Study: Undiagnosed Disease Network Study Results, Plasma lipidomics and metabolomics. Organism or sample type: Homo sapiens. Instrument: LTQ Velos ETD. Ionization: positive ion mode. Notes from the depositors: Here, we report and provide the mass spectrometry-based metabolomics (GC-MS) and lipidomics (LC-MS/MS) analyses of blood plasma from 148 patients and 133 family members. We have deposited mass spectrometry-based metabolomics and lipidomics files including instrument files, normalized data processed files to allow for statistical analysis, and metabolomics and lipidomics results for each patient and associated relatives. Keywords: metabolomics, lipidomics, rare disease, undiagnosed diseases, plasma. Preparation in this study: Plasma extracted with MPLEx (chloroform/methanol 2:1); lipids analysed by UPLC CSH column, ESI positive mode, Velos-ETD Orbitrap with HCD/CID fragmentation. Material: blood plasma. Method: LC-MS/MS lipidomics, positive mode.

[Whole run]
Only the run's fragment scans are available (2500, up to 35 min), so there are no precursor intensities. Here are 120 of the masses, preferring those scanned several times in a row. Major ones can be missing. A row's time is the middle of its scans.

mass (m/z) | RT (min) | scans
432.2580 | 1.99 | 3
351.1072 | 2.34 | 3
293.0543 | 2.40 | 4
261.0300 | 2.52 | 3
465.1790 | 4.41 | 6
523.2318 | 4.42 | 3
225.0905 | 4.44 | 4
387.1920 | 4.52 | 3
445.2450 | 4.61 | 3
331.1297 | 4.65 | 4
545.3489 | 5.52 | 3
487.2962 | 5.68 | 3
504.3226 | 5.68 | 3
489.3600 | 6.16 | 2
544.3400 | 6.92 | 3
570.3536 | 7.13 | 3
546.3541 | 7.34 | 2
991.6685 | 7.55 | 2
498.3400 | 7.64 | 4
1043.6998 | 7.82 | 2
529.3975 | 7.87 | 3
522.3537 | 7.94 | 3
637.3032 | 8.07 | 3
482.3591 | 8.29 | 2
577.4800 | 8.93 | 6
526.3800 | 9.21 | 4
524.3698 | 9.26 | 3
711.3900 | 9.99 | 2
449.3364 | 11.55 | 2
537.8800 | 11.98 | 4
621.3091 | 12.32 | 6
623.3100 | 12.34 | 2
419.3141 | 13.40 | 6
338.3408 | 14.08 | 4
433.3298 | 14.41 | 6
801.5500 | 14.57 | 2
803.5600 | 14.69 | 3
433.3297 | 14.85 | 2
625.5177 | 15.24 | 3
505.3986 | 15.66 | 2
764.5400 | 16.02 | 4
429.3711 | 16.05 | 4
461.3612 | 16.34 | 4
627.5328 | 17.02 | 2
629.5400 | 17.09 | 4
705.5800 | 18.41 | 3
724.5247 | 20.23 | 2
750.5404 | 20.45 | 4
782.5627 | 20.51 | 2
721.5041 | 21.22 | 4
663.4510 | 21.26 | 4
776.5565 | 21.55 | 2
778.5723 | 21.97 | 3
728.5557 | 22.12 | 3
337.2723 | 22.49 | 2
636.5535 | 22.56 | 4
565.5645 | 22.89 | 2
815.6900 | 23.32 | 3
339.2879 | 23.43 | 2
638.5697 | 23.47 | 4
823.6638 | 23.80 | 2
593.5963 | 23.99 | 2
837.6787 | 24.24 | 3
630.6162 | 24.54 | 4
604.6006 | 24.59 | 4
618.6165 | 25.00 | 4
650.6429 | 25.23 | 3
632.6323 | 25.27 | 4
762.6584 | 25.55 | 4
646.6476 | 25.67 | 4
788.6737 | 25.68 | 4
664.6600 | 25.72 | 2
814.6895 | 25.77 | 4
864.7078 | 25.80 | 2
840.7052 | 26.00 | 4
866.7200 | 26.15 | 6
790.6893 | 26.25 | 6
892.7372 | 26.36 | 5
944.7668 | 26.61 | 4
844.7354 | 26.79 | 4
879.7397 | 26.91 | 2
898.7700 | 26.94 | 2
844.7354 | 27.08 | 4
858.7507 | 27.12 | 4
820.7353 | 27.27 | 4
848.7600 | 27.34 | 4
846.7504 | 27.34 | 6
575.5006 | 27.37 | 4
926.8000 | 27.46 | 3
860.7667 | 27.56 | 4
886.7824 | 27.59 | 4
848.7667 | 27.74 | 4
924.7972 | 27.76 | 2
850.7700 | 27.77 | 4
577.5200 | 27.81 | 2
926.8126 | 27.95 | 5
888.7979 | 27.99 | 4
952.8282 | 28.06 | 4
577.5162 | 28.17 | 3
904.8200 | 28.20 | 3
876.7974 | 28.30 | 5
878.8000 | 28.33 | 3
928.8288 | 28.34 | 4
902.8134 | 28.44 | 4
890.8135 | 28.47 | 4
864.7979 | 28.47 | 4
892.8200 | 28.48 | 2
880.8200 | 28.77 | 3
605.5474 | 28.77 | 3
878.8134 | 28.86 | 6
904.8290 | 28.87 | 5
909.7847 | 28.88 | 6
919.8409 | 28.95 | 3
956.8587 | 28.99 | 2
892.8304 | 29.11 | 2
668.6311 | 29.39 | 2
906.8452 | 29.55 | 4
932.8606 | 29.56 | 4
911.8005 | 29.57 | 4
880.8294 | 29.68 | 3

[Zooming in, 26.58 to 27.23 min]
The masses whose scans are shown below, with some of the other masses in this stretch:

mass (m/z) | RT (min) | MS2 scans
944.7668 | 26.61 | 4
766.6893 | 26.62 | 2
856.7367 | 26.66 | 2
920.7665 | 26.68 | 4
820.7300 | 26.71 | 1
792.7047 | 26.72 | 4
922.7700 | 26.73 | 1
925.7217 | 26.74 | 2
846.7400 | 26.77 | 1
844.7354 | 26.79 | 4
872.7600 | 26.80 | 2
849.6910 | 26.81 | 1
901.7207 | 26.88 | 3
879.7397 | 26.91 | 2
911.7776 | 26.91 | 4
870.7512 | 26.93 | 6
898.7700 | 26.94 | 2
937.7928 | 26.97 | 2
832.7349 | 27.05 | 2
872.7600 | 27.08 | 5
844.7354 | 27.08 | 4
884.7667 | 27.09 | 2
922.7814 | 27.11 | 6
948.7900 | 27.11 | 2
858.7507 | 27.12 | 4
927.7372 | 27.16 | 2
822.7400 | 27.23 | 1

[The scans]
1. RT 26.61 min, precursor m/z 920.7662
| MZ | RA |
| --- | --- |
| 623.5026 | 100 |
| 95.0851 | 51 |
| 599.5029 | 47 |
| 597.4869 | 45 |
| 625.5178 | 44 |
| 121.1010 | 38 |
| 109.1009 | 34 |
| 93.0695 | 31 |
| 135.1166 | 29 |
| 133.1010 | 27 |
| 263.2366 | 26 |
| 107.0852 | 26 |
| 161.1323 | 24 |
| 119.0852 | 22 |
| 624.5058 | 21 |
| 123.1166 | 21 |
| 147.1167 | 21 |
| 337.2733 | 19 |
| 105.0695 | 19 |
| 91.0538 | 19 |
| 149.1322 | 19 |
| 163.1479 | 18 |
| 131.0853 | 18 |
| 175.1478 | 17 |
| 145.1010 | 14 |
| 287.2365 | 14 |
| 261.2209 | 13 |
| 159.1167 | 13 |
Fragment formulas: 625.5178 C41H69O4+, 623.5026 C41H67O4+, 599.5029 C39H67O4+, 597.4869 C39H65O4+, 121.1010 C9H13+, 95.0851 C7H11+. triacylglycerol; TG 56:8; C59H98O6; [M+NH4]+. Sum composition; the individual chains are not resolved.

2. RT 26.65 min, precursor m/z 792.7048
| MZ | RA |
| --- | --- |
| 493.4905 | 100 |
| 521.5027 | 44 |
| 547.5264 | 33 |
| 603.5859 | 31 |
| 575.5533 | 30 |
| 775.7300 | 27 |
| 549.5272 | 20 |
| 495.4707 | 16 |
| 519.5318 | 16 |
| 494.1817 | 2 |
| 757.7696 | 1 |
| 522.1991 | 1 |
Composition C49H94NO6+; not identified further. This scan alone may not settle the call. Much of the strong signal is not assigned to this ion.

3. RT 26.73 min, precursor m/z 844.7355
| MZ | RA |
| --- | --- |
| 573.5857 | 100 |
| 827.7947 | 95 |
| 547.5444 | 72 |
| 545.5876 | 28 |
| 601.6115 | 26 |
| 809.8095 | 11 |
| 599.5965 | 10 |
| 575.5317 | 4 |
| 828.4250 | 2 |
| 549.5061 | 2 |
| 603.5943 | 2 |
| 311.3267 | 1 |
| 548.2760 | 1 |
Assigned ions: 599.5965 C38H79O4+, 547.5444 C37H71O2+. Tentative composition C53H98NO6+.

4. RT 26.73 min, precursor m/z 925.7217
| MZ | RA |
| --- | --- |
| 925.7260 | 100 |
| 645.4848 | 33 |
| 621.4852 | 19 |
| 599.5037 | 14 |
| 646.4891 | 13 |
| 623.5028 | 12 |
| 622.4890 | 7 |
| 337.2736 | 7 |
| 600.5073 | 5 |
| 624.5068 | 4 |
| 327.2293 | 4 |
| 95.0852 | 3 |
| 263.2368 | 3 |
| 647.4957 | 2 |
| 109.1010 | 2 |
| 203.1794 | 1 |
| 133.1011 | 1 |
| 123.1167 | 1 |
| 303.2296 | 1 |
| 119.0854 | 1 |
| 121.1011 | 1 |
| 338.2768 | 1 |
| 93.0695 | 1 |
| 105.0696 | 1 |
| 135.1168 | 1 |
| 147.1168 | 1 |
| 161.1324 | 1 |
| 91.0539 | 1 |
Appears at about the same time as scan 1, and the two masses fit one molecule, C59H98O6, as [M+NH4]+ there and [M+Na]+ here. The ion is then C59H98NaO6+.

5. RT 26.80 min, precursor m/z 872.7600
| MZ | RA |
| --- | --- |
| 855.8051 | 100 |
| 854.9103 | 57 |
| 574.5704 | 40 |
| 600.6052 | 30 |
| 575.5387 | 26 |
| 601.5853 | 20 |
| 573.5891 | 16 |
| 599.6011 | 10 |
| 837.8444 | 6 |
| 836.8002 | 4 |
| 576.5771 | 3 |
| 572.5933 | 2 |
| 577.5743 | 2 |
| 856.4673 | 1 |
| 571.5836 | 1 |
Tentative composition C55H100NO6+. The selected precursor is its M+2 isotope peak.

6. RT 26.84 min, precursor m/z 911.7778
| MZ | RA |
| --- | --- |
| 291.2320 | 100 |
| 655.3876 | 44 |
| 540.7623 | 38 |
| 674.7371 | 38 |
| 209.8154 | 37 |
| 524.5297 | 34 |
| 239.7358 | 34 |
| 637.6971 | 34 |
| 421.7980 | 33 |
Tentative composition C57H103N2O6+. Another ion of the same compound would help confirm this.

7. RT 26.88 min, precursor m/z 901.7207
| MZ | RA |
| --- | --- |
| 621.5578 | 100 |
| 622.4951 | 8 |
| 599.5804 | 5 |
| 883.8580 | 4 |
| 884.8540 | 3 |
Tentative composition C57H98NaO6+.

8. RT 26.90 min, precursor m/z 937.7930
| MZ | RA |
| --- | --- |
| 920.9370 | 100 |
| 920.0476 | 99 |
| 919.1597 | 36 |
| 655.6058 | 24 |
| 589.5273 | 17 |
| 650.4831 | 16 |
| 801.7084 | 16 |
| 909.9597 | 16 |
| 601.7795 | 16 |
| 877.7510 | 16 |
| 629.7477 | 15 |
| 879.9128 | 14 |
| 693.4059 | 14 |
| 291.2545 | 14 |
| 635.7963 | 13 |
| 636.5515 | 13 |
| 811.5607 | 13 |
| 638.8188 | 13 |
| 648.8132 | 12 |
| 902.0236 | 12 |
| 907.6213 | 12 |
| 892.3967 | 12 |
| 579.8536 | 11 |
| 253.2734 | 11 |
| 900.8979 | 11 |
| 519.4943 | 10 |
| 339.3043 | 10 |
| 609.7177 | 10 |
Tentative composition C59H105N2O6+. Another ion of the same compound would help confirm this.

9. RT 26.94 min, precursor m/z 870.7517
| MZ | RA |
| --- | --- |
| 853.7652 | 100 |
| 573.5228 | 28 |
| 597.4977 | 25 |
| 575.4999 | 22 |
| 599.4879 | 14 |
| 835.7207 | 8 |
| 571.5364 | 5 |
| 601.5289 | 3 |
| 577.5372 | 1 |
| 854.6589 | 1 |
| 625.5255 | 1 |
Tentative composition C55H100NO6+. Much of the strong signal is not assigned to this ion.

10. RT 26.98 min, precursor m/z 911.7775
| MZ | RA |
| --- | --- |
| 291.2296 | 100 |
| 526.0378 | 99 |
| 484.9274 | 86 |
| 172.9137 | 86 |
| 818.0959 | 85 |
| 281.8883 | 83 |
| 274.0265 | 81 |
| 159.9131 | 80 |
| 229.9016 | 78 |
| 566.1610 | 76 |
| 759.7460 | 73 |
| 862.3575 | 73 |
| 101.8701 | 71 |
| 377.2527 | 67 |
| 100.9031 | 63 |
Tentative composition C57H103N2O6+. Another ion of the same compound would help confirm this.

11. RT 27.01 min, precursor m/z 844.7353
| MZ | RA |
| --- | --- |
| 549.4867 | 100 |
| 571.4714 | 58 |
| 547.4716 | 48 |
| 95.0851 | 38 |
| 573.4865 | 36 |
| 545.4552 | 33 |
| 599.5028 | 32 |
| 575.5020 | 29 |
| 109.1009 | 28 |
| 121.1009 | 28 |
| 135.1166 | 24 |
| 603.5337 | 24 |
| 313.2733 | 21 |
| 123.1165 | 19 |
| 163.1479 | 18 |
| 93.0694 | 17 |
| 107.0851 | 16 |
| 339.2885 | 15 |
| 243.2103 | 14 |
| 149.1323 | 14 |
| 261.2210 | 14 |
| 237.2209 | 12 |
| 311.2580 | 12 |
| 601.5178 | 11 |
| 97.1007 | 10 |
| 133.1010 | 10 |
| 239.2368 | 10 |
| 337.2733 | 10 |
Fragment formulas: 573.4865 C37H65O4+, 571.4714 C37H63O4+, 549.4867 C35H65O4+, 547.4716 C35H63O4+, 545.4552 C35H61O4+, 95.0851 C7H11+. Lipid: TG 50:4 (C53H94O6, [M+NH4]+). Only the total of carbons and double bonds is known.

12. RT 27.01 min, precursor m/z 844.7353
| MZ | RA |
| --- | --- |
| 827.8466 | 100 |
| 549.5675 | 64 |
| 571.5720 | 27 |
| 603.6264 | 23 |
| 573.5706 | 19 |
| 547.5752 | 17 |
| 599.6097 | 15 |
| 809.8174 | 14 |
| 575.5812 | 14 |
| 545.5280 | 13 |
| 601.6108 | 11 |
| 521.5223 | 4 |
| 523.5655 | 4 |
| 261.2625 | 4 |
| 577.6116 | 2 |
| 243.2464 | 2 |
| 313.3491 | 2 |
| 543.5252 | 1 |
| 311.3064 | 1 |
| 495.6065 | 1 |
Tentative composition C53H98NO6+.

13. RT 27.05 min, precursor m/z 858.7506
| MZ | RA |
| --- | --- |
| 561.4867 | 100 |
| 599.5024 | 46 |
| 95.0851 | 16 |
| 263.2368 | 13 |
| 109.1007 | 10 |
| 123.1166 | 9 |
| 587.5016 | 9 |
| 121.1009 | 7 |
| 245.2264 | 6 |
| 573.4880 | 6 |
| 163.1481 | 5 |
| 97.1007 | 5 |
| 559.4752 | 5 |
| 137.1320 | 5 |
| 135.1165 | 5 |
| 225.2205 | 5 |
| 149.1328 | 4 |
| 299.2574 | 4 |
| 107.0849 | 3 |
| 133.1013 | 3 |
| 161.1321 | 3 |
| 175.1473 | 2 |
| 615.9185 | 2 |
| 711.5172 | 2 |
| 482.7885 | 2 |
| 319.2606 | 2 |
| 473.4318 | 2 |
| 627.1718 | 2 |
Assigned product ions: 599.5024 C39H67O4+, 561.4867 C36H65O4+, 95.0851 C7H11+. Level 3: TG 51:4 | C54H96O6 | [M+NH4]+. Sum composition; the individual chains are not resolved.

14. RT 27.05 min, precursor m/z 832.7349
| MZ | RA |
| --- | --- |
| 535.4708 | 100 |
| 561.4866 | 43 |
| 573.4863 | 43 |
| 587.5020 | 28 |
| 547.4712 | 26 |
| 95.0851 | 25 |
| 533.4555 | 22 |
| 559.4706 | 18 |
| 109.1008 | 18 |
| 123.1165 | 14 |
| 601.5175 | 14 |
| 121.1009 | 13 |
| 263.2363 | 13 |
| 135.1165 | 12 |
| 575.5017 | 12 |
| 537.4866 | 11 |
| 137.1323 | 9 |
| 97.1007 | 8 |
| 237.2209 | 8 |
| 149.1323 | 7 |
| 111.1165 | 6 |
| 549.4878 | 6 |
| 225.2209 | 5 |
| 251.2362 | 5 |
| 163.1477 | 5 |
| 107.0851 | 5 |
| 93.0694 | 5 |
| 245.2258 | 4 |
Fragments: 587.5020 C38H67O4+, 573.4863 C37H65O4+, 561.4866 C36H65O4+, 547.4712 C35H63O4+, 535.4708 C34H63O4+, 95.0851 C7H11+. [M+NH4]+ of TG 49:3, C52H94O6 (rule-based lipid annotation). Only the total of carbons and double bonds is known.

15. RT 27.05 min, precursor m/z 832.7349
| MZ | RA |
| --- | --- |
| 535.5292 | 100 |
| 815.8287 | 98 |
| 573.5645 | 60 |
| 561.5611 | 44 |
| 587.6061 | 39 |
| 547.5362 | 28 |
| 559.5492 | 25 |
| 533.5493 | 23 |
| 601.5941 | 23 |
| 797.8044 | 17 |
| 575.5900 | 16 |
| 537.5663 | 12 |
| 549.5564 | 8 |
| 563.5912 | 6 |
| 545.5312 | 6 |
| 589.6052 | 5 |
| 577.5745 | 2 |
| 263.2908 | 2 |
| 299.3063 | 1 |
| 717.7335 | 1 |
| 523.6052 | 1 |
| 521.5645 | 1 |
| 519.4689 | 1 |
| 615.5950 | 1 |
Tentative composition C52H98NO6+.

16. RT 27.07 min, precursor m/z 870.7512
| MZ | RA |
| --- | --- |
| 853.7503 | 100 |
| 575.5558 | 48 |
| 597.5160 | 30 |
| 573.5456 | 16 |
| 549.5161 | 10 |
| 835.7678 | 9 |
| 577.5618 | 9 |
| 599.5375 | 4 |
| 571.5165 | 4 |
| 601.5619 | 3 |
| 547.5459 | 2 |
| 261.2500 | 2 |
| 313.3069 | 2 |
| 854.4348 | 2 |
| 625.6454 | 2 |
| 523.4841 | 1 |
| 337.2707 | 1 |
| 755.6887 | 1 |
Assigned product ions: 599.5375 C40H71O3+, 575.5558 C42H71+, 573.5456 C35H73O5+. Tentative composition C55H100NO6+.

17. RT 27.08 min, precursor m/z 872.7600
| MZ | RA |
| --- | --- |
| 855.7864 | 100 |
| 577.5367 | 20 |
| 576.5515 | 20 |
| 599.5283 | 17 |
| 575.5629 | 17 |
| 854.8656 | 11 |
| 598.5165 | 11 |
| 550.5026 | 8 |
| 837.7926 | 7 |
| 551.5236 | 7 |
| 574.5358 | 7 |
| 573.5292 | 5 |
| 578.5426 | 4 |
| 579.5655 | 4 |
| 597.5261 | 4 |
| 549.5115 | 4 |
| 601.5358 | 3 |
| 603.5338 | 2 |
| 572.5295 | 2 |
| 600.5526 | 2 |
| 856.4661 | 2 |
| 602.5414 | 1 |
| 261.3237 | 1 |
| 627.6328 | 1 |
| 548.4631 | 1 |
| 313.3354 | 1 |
Tentative composition C55H100NO6+. The selected precursor is its M+2 isotope peak.

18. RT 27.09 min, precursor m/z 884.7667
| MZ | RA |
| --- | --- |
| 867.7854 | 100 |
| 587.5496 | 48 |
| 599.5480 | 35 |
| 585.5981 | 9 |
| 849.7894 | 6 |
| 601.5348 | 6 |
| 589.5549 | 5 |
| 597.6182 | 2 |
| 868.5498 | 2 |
Tentative composition C56H102NO6+. Much of the strong signal is not assigned to this ion.

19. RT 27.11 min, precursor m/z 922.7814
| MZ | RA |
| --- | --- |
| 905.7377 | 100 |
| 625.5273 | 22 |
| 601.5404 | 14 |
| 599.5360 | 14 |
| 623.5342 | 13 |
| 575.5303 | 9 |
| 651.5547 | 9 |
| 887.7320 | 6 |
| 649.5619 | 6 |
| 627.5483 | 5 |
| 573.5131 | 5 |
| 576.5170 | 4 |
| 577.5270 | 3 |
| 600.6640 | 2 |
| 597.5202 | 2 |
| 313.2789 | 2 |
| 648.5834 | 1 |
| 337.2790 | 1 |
Peaks explained: 651.5547 C40H75O6+, 601.5404 C36H73O6+, 599.5360 C40H71O3+. Tentative composition C59H104NO6+.

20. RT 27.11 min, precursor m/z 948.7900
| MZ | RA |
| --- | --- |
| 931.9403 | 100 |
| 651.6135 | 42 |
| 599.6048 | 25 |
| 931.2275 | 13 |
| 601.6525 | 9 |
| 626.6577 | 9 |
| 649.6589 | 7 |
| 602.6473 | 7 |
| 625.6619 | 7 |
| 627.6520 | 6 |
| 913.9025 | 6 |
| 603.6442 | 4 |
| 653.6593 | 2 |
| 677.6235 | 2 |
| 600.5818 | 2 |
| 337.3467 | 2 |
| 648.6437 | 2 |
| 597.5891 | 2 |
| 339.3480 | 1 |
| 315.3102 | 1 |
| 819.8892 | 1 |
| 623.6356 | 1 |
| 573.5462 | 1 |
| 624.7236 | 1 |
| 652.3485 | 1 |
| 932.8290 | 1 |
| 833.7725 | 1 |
Tentative composition C61H104NO6+. The selected precursor is its M+2 isotope peak.

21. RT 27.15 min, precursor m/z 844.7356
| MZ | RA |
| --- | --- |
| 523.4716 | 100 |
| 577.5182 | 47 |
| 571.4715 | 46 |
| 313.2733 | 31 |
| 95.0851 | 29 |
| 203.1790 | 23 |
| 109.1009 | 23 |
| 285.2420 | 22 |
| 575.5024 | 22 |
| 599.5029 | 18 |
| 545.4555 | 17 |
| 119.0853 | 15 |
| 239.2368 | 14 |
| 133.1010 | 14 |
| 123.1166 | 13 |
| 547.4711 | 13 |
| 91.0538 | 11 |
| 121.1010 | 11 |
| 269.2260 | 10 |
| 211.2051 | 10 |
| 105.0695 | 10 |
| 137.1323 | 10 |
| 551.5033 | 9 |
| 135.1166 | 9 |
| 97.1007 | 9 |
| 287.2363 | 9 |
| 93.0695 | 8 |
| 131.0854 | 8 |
Assigned product ions: 577.5182 C37H69O4+, 571.4715 C37H63O4+, 523.4716 C33H63O4+, 313.2733 C19H37O3+. triacylglycerol; TG 50:4; C53H94O6; [M+NH4]+. Sum composition; the individual chains are not resolved.

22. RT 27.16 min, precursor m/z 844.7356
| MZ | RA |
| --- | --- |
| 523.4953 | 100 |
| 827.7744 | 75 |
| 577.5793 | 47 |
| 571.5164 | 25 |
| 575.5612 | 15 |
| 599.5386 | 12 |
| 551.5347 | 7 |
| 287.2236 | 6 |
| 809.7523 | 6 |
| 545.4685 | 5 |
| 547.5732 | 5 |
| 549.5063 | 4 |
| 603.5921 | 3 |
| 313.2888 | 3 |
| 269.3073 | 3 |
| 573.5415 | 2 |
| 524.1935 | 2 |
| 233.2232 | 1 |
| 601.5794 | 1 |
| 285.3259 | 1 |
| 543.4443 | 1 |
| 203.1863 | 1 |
Tentative composition C53H98NO6+.

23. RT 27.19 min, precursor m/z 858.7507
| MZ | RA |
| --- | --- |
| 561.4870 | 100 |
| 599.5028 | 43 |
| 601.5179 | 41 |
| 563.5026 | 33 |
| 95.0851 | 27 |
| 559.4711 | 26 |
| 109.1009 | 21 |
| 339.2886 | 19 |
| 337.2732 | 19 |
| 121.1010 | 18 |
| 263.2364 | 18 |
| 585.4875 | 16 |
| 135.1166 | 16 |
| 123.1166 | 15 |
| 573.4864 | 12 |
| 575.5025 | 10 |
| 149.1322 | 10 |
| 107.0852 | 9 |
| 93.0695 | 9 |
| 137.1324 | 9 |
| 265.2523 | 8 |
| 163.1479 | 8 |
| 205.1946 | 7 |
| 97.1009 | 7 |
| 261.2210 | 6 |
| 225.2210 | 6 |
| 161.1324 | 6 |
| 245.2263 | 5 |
Peaks explained: 601.5179 C39H69O4+, 599.5028 C39H67O4+, 563.5026 C36H67O4+, 561.4870 C36H65O4+, 559.4711 C36H63O4+, 95.0851 C7H11+. triacylglycerol; TG 51:4; C54H96O6; [M+NH4]+. Only the total of carbons and double bonds is known.

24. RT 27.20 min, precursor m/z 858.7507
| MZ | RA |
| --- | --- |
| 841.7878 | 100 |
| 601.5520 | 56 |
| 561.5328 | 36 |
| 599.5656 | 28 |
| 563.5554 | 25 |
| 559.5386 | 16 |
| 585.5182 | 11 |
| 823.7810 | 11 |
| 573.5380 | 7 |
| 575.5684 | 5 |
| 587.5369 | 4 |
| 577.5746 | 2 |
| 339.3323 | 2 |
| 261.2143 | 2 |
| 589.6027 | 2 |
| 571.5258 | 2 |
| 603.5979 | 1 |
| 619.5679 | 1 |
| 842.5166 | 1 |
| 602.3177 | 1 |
Composition C54H100NO6+; not identified further. This scan alone may not settle the call.

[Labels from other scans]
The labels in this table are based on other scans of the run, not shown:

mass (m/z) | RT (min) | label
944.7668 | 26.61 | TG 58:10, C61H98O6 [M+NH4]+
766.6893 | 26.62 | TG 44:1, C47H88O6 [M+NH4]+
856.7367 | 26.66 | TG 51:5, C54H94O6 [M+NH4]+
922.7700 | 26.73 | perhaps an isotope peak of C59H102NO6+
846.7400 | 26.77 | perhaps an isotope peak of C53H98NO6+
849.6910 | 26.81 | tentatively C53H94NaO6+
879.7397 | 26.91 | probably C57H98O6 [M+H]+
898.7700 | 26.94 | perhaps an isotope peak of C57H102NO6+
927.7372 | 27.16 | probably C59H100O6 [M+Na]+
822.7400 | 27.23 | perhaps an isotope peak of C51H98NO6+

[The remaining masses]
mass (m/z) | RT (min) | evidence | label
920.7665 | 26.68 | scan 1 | TG 56:8, C59H98O6 [M+NH4]+
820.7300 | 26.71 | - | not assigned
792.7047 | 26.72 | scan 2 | probably C49H94NO6+ (the spectrum may be mixed)
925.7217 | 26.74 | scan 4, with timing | probably [M+Na]+ of the molecule that gives 920.7665 (TG 56:8)
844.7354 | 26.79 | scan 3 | tentatively C53H98NO6+
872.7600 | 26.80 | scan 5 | perhaps an isotope peak of C55H100NO6+
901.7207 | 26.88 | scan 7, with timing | probably [M+Na]+ of the molecule that gives 879.7397 (C57H98O6)
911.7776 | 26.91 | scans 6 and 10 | tentatively C57H103N2O6+
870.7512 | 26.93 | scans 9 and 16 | tentatively C55H100NO6+ (the spectrum may be mixed)
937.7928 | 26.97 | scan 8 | tentatively C59H105N2O6+
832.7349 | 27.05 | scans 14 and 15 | TG 49:3, C52H94O6 [M+NH4]+
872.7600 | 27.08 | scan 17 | perhaps an isotope peak of C55H100NO6+
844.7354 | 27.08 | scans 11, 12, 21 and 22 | TG 50:4, C53H94O6 [M+NH4]+
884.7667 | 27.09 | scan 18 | tentatively C56H102NO6+ (the spectrum may be mixed)
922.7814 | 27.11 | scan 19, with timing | probably [M+NH4]+ of the molecule that gives 927.7372 (C59H100O6)
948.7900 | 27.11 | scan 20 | perhaps an isotope peak of C61H104NO6+
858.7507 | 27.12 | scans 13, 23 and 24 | TG 51:4, C54H96O6 [M+NH4]+

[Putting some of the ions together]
- At 26.68 min, 2 masses probably come from one molecule, TG 56:8 (C59H98O6): 920.7665 [M+NH4]+ and 925.7217 [M+Na]+.
- At 26.91 min, 2 masses probably come from one molecule, C57H98O6: 879.7397 [M+H]+ and 901.7207 [M+Na]+.
- At 27.16 min, 2 masses probably come from one molecule, C59H100O6: 927.7372 [M+Na]+ and 922.7814 [M+NH4]+.